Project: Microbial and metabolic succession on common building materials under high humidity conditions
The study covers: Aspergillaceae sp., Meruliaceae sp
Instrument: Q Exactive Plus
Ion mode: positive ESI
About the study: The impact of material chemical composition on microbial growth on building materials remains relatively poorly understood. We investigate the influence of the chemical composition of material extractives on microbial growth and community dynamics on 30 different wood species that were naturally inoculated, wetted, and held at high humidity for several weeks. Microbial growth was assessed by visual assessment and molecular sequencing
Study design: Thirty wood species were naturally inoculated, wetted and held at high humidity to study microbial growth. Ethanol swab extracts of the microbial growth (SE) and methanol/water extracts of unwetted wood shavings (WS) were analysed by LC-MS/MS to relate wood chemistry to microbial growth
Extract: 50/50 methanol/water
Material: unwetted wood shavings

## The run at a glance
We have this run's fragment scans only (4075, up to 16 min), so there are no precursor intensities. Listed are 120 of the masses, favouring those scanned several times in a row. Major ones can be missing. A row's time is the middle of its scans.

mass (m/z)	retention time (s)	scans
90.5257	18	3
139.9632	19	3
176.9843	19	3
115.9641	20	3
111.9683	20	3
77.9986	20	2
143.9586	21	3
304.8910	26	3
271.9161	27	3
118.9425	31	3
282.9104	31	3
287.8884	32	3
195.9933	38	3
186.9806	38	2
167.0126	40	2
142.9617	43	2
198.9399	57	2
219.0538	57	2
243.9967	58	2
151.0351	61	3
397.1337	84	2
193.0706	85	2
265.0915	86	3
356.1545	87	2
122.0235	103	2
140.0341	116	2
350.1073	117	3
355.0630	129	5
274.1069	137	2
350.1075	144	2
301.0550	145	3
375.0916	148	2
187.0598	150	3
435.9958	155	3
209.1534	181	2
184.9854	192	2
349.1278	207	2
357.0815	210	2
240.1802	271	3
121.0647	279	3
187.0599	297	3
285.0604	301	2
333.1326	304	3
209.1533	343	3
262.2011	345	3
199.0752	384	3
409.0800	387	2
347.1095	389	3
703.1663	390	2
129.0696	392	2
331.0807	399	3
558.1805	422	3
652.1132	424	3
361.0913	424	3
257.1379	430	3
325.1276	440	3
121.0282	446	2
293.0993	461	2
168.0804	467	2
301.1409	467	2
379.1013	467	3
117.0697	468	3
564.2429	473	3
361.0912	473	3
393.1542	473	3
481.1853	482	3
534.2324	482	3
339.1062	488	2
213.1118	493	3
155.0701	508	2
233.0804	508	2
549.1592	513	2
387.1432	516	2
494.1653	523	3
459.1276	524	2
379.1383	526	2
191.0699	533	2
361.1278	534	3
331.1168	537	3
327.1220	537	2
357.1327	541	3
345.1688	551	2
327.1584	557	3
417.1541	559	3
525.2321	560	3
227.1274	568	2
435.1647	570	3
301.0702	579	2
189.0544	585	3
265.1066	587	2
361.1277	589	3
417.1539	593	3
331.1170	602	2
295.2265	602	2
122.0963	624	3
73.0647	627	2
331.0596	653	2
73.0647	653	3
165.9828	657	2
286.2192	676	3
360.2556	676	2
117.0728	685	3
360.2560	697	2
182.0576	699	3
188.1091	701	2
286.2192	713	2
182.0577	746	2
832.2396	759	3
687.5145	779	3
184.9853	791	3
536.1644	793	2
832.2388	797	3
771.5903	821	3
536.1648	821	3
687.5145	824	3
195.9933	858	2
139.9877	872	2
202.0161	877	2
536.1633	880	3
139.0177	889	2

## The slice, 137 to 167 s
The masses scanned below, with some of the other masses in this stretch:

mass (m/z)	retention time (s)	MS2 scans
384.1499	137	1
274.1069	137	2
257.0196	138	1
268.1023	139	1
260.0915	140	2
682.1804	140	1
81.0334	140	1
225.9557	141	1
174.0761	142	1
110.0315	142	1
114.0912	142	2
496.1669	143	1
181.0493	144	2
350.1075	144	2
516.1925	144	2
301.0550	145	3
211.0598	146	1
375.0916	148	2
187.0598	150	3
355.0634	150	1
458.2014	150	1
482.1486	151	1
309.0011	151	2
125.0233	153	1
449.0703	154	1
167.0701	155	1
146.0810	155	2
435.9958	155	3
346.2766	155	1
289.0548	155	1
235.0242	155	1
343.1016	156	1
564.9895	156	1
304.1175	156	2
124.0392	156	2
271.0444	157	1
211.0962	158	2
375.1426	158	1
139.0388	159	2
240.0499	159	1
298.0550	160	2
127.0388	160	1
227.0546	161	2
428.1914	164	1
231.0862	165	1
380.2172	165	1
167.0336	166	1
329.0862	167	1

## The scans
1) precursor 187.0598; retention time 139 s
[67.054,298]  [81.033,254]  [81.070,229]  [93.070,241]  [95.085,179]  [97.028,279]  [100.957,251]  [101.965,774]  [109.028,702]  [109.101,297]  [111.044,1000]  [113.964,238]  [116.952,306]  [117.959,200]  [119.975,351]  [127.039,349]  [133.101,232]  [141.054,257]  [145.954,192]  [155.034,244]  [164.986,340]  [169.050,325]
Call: Likely formula C8H10O5 ([M+H]+, ion C8H11O5+).
Peak assignments: m/z 67.054 C5H7+ | m/z 81.033 C5H5O+ | m/z 81.070 C6H9+ | m/z 97.028 C5H5O2+ (C3H6O3 lost) | m/z 109.028 C6H5O2+ (C2H6O3 lost) | m/z 111.044 C6H7O2+ (C2H4O3 lost) | m/z 127.039 C6H7O3+ (C2H4O2 lost) | m/z 141.054 C7H9O3+ (CH2O2 lost) | m/z 155.034 C7H7O4+ (CH4O lost) | m/z 169.050 C8H9O4+ (H2O lost)
Structure candidates for C8H10O5 [M+H]+, most likely first: 0.07 4R-Talactone B, COC(=O)CC1=C(O)C(=O)OC1C | 0.05 COC(=O)CC1(OC)C=CC(=O)O1 (in silico) | 0.88 none of these

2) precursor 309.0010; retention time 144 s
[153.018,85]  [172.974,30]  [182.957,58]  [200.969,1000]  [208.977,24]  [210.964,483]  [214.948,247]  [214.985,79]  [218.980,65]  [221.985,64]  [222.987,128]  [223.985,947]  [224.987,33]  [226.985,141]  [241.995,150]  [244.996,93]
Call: Reads as inorganic or metal-containing ion.

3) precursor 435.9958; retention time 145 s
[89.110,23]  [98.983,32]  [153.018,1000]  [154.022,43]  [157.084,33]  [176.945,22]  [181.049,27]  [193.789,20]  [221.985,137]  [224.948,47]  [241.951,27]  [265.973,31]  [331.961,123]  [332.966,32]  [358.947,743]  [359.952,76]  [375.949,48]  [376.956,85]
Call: Reads as inorganic or metal-containing ion.

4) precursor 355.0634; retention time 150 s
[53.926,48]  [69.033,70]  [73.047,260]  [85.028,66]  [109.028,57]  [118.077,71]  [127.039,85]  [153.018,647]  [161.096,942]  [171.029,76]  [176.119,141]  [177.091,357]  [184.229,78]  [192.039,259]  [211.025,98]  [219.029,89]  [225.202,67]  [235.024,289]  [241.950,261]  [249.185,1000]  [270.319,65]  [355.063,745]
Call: Likely formula C13H16O10 ([M+Na]+, ion C13H16NaO10+). Class: Benzene and substituted derivatives. Another ion of the same compound would help confirm this.
Peak assignments: m/z 69.033 C4H5O+ | m/z 85.028 C4H5O2+ | m/z 109.028 C6H5O2+ | m/z 127.039 C6H7O3+ | m/z 153.018 C7H5O4+ | m/z 171.029 C7H7O5+ | m/z 192.039 C8H9NaO4+• | m/z 219.029 C11H7O5+ | m/z 235.024 C11H7O6+ | m/z 355.063 C13H16NaO10+ precursor

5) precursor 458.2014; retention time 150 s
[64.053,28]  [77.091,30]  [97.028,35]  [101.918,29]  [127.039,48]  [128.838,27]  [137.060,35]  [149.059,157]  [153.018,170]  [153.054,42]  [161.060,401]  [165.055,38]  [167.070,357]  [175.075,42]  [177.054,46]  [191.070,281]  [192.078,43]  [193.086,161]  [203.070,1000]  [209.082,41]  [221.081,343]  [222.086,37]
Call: Tentative formulas, best first: C21H32NO10+ 0.88. The first would be C21H28O10 as [M+NH4]+. Assuming C21H32NO10+: fragments: 221.081 C12H13O4+, 203.070 C12H11O3+, 193.086 C11H13O3+, 191.070 C11H11O3+, 177.054 C10H9O3+, 175.075 C11H11O2+, 167.070 C9H11O3+, 161.060 C10H9O2+, 153.054 C8H9O3+, 153.018 C7H5O4+, 149.059 C9H9O2+, 127.039 C6H7O3+.

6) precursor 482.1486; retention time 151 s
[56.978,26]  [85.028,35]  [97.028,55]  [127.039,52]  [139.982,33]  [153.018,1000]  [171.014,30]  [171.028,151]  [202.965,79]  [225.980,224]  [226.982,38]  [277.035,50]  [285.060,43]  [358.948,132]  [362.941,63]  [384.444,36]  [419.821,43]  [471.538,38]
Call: Fragments with one fitting formula: 171.028 C7H7O5+, 97.028 C5H5O2+.

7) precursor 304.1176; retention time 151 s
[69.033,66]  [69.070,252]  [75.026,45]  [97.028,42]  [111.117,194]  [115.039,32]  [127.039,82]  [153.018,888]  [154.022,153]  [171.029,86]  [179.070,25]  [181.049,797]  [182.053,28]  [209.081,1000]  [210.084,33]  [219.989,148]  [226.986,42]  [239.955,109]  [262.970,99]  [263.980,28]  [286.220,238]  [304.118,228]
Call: Tentative composition C16H18NO5+. Another ion of the same compound would help confirm this.
Peak assignments: m/z 69.033 C4H5O+ | m/z 69.070 C5H9+ | m/z 97.028 C5H5O2+ | m/z 127.039 C6H7O3+ | m/z 153.018 C7H5O4+ | m/z 171.029 C7H7O5+ | m/z 181.049 C9H9O4+ | m/z 209.081 C11H13O4+ (C5H5NO lost) | m/z 304.118 C16H18NO5+ precursor

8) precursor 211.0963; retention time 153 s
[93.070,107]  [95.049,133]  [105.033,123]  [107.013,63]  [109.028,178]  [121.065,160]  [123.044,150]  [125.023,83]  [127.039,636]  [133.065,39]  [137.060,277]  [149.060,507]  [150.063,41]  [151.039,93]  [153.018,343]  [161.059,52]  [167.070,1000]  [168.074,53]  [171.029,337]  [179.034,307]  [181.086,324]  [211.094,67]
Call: Ion formula C11H15O4+; adduct and structure open.
Peak assignments: m/z 93.070 C7H9+ | m/z 95.049 C6H7O+ | m/z 105.033 C7H5O+ | m/z 109.028 C6H5O2+ | m/z 121.065 C8H9O+ (C3H6O3 lost) | m/z 123.044 C7H7O2+ (C4H8O2 lost) | m/z 125.023 C6H5O3+ (C5H10O lost) | m/z 127.039 C6H7O3+ (C5H8O lost) | m/z 137.060 C8H9O2+ (C3H6O2 lost) | m/z 149.060 C9H9O2+ (C2H6O2 lost) | m/z 151.039 C8H7O3+ (C3H8O lost) | m/z 153.018 C7H5O4+ (C4H10 lost) | m/z 161.059 C10H9O2+ | m/z 167.070 C9H11O3+ (C2H4O lost) | m/z 181.086 C10H13O3+ (CH2O lost) | m/z 211.094 C11H15O4+ precursor

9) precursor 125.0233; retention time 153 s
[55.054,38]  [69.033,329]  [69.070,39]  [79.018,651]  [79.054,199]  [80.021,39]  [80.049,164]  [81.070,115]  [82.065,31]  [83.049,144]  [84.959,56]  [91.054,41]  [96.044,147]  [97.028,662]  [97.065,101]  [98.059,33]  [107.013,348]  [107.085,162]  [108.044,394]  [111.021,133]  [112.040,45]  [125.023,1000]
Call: Ion formula C6H5O3+; adduct and structure open. Possibly formed in the source.
Peak assignments: m/z 69.033 C4H5O+ (C2O2 lost) | m/z 79.018 C5H3O+ (CH2O2 lost) | m/z 97.028 C5H5O2+ (CO lost) | m/z 125.023 C6H5O3+ precursor

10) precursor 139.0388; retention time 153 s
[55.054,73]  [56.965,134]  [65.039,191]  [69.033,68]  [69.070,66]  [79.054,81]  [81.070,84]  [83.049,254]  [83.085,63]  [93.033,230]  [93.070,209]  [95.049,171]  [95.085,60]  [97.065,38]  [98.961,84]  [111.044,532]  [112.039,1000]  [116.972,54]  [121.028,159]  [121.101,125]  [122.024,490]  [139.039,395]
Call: Ion formula C7H7O3+; adduct and structure open. Possibly formed in the source.

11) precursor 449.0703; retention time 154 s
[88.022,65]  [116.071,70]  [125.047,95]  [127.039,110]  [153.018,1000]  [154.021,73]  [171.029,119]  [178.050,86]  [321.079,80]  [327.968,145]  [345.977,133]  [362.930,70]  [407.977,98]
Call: Fragments with one fitting formula: 171.029 C7H7O5+, 127.039 C6H7O3+, 116.071 C5H10NO2+.

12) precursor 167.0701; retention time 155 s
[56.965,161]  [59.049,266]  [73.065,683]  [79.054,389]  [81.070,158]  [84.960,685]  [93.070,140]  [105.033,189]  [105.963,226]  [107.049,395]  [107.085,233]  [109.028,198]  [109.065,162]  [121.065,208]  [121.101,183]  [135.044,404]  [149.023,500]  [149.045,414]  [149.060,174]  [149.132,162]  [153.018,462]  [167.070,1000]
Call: Ion formula C9H11O3+; adduct and structure open.

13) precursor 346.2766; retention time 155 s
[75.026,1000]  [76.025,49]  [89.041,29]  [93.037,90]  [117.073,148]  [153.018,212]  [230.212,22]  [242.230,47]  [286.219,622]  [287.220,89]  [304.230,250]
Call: Neutral losses: C3H6 to 304.230. Tentative formulas, best first: C19H40NO2S+ 0.09.

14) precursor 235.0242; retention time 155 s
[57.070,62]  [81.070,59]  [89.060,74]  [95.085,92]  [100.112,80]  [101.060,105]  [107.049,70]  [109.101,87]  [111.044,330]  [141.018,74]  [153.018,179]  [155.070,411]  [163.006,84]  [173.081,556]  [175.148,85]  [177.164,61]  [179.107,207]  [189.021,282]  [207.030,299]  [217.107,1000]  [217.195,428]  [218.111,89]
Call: Neutral losses: CO to 207.030. Fragments with one fitting formula: 141.018 C6H5O4+.

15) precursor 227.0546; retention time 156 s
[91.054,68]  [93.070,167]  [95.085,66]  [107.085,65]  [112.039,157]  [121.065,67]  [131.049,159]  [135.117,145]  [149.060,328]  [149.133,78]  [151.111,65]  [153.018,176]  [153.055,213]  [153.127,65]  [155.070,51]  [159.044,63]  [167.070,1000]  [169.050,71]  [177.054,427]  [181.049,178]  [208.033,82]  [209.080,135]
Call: Tentative composition C10H11O6+.
Peak assignments: m/z 91.054 C7H7+ | m/z 93.070 C7H9+ | m/z 95.085 C7H11+ | m/z 121.065 C8H9O+ | m/z 131.049 C9H7O+ (CH4O5 lost) | m/z 149.060 C9H9O2+ (CH2O4 lost) | m/z 153.018 C7H5O4+ (C3H6O2 lost) | m/z 153.055 C8H9O3+ (C2H2O3 lost) | m/z 155.070 C8H11O3+ (C2O3 lost) | m/z 169.050 C8H9O4+ (C2H2O2 lost) | m/z 181.049 C9H9O4+ (CH2O2 lost)

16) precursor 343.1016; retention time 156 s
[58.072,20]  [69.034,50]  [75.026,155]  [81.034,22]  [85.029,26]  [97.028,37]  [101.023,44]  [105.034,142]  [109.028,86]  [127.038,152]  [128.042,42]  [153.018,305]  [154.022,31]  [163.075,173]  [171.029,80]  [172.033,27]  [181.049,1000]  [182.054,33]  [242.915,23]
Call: Tentative composition C15H19O9+.
Peak assignments: m/z 69.034 C4H5O+ | m/z 101.023 C4H5O3+ | m/z 105.034 C7H5O+ | m/z 109.028 C6H5O2+ | m/z 127.038 C6H7O3+ | m/z 153.018 C7H5O4+ | m/z 163.075 C10H11O2+ | m/z 171.029 C7H7O5+ | m/z 181.049 C9H9O4+

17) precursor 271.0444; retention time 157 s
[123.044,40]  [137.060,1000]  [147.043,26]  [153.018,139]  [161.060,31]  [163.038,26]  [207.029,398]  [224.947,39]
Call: Best formula C11H10O8 as [M+H]+; not identified further.
Peak assignments: m/z 123.044 C7H7O2+ | m/z 137.060 C8H9O2+ | m/z 153.018 C7H5O4+ | m/z 207.029 C10H7O5+ (CH2O2 + H2O lost)

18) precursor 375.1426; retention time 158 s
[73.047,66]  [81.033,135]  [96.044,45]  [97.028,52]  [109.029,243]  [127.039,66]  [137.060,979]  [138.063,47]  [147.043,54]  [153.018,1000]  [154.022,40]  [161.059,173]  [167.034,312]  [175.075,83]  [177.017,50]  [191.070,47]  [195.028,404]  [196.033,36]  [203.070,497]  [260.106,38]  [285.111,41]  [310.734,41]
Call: Tentative composition C20H23O7+. A better scan would help confirm this.
Peak assignments: m/z 81.033 C5H5O+ | m/z 97.028 C5H5O2+ | m/z 109.029 C6H5O2+ | m/z 127.039 C6H7O3+ | m/z 137.060 C8H9O2+ | m/z 147.043 C9H7O2+ | m/z 153.018 C7H5O4+ | m/z 161.059 C10H9O2+ | m/z 167.034 C8H7O4+ | m/z 175.075 C11H11O2+ | m/z 177.017 C9H5O4+ | m/z 191.070 C11H11O3+ | m/z 195.028 C9H7O5+ | m/z 203.070 C12H11O3+ | m/z 285.111 C17H17O4+ (C3H6O3 lost)

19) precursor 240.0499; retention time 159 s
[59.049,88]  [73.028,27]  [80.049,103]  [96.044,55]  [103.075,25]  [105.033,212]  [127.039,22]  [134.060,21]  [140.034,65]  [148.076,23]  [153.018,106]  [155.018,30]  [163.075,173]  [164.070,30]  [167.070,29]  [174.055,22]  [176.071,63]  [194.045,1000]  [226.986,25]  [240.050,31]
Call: Likely formula C10H9NO6 ([M+H]+, ion C10H10NO6+).
Peak assignments: m/z 80.049 C5H6N+ | m/z 96.044 C5H6NO+ | m/z 105.033 C7H5O+ | m/z 140.034 C6H6NO3+ | m/z 153.018 C7H5O4+ (C3H5NO2 lost) | m/z 194.045 C9H8NO4+ (CH2O2 lost) | m/z 240.050 C10H10NO6+ precursor
Structure candidates for C10H9NO6 [M+H]+, most likely first: 0.20 DCPG, NC(C(=O)O)c1ccc(C(=O)O)c(C(=O)O)c1 | 0.05 3,4,5,7,8-pentahydroxy-6-methyl-1H-quinolin-2-one, Cc1c(O)c(O)c2[nH]c(=O)c(O)c(O)c2c1O | 0.75 none of these

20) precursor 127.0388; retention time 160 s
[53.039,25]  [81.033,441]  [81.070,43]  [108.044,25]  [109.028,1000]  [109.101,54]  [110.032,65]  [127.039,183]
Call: Ion formula C6H7O3+; adduct and structure open. Class: Phenols. Possibly formed in the source.
Peak assignments: m/z 81.033 C5H5O+ (CH2O2 lost) | m/z 109.028 C6H5O2+ (H2O lost) | m/z 127.039 C6H7O3+ precursor

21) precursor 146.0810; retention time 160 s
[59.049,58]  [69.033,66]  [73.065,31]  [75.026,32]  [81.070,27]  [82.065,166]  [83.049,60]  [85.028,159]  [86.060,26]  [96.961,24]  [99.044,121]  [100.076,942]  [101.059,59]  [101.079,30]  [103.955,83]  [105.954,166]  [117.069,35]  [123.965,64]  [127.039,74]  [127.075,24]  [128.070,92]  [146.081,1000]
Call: Likely formula C6H11NO3 ([M+H]+, ion C6H12NO3+). Class: Carboxylic acids and derivatives.
Peak assignments: m/z 59.049 C3H7O+ (C3H5NO2 lost) | m/z 69.033 C4H5O+ (C2H7NO2 lost) | m/z 82.065 C5H8N+ (CH2O2 + H2O lost) | m/z 83.049 C5H7O+ (CH5NO2 lost) | m/z 85.028 C4H5O2+ (C2H7NO lost) | m/z 99.044 C5H7O2+ (CH5NO lost) | m/z 100.076 C5H10NO+ (CH2O2 lost) | m/z 101.059 C5H9O2+ (CH3NO lost) | m/z 128.070 C6H10NO2+ (H2O lost) | m/z 146.081 C6H12NO3+ precursor
Structure candidates for C6H11NO3 [M+H]+, most likely first: 0.06 CN1CC(O)CC1C(=O)O | 0.06 O=C(O)C1CCC(O)CN1 | 0.88 none of these

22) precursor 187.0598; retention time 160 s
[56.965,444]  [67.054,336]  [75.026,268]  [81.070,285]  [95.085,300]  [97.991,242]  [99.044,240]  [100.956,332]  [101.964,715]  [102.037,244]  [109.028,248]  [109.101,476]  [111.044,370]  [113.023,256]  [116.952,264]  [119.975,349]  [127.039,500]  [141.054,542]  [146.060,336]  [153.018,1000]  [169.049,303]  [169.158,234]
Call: Likely formula C8H10O5 ([M+H]+, ion C8H11O5+).

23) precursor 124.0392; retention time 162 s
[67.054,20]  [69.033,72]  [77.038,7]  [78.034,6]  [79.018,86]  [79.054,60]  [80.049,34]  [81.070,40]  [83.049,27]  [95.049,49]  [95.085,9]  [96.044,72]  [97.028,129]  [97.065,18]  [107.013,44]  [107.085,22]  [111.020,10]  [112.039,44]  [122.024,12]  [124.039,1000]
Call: Ion formula C6H6NO2+; adduct and structure open.
Peak assignments: m/z 69.033 C4H5O+ (C2HNO lost) | m/z 78.034 C5H4N+ (CH2O2 lost) | m/z 79.018 C5H3O+ (CH3NO lost) | m/z 80.049 C5H6N+ (CO2 lost) | m/z 96.044 C5H6NO+ (CO lost) | m/z 97.028 C5H5O2+ (HCN lost) | m/z 124.039 C6H6NO2+ precursor

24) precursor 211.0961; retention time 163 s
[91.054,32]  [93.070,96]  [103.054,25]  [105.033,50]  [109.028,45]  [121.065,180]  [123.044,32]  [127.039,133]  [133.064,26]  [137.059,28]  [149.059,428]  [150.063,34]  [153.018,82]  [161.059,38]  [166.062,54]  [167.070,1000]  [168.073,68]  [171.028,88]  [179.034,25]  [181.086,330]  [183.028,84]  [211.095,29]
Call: Ion formula C11H15O4+; adduct and structure open.
Peak assignments: m/z 93.070 C7H9+ | m/z 105.033 C7H5O+ | m/z 109.028 C6H5O2+ | m/z 121.065 C8H9O+ (C3H6O3 lost) | m/z 127.039 C6H7O3+ (C5H8O lost) | m/z 149.059 C9H9O2+ (C2H6O2 lost) | m/z 153.018 C7H5O4+ (C4H10 lost) | m/z 167.070 C9H11O3+ (C2H4O lost) | m/z 181.086 C10H13O3+ (CH2O lost) | m/z 211.095 C11H15O4+ precursor

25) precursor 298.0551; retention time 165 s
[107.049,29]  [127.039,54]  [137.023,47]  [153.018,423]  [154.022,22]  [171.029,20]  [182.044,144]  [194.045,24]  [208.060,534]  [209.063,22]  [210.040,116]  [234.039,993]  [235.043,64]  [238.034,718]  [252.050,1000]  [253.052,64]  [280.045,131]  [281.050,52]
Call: Likely formula C12H11NO8 ([M+H]+, ion C12H12NO8+).
Peak assignments: m/z 127.039 C6H7O3+ | m/z 137.023 C7H5O3+ | m/z 153.018 C7H5O4+ | m/z 182.044 C8H8NO4+ | m/z 208.060 C10H10NO4+ (C2H2O4 lost) | m/z 210.040 C9H8NO5+ (C3H4O3 lost) | m/z 234.039 C11H8NO5+ (CH2O2 + H2O lost) | m/z 238.034 C10H8NO6+ (C2H4O2 lost) | m/z 252.050 C11H10NO6+ (CH2O2 lost) | m/z 280.045 C12H10NO7+ (H2O lost)

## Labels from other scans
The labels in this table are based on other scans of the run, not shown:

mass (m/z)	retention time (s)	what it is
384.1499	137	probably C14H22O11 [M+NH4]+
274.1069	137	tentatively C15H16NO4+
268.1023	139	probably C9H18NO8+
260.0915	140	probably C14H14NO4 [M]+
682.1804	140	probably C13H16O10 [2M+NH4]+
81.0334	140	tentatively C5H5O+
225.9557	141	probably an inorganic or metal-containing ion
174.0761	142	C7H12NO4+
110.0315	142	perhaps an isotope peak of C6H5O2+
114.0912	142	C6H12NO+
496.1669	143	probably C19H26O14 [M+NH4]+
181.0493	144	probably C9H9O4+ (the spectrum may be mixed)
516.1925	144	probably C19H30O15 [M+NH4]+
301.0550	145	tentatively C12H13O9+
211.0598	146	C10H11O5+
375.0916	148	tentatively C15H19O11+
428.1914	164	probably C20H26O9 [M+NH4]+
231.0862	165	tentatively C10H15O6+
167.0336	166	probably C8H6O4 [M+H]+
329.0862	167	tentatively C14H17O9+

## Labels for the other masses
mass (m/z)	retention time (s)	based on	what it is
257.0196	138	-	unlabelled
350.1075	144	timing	probably [M+NH4]+ of the molecule that gives 682.1804 (C13H16O10)
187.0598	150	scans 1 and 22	probably C8H10O5 [M+H]+
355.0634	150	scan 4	probably C13H16O10 [M+Na]+
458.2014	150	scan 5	unlabelled
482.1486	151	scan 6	unlabelled
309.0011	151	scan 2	probably an inorganic or metal-containing ion
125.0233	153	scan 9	C6H5O3+
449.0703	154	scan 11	unlabelled
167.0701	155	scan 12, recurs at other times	probably C9H11O3+ (perhaps background, or a peak's tail)
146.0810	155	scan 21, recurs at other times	probably C6H11NO3 [M+H]+ (perhaps background, or a peak's tail)
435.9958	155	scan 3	probably an inorganic or metal-containing ion
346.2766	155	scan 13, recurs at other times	unlabelled (perhaps background, or a peak's tail)
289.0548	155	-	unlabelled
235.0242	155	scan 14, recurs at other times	unlabelled (perhaps background, or a peak's tail)
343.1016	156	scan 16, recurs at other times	tentatively C15H19O9+ (perhaps background, or a peak's tail)
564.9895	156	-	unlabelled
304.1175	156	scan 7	tentatively C16H18NO5+
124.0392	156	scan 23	C6H6NO2+
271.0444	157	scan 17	probably C11H10O8 [M+H]+
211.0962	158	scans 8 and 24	C11H15O4+
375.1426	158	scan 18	tentatively C20H23O7+
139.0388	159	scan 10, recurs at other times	probably C7H7O3+ (perhaps background, or a peak's tail)
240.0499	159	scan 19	probably C10H9NO6 [M+H]+
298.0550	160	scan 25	probably C12H11NO8 [M+H]+
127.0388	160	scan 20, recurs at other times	C6H7O3+ (perhaps background, or a peak's tail)
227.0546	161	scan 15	tentatively C10H11O6+
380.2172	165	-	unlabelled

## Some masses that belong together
- At 140 s, 2 masses probably come from one molecule, C13H16O10: 682.1804 [2M+NH4]+ and 350.1075 [M+NH4]+.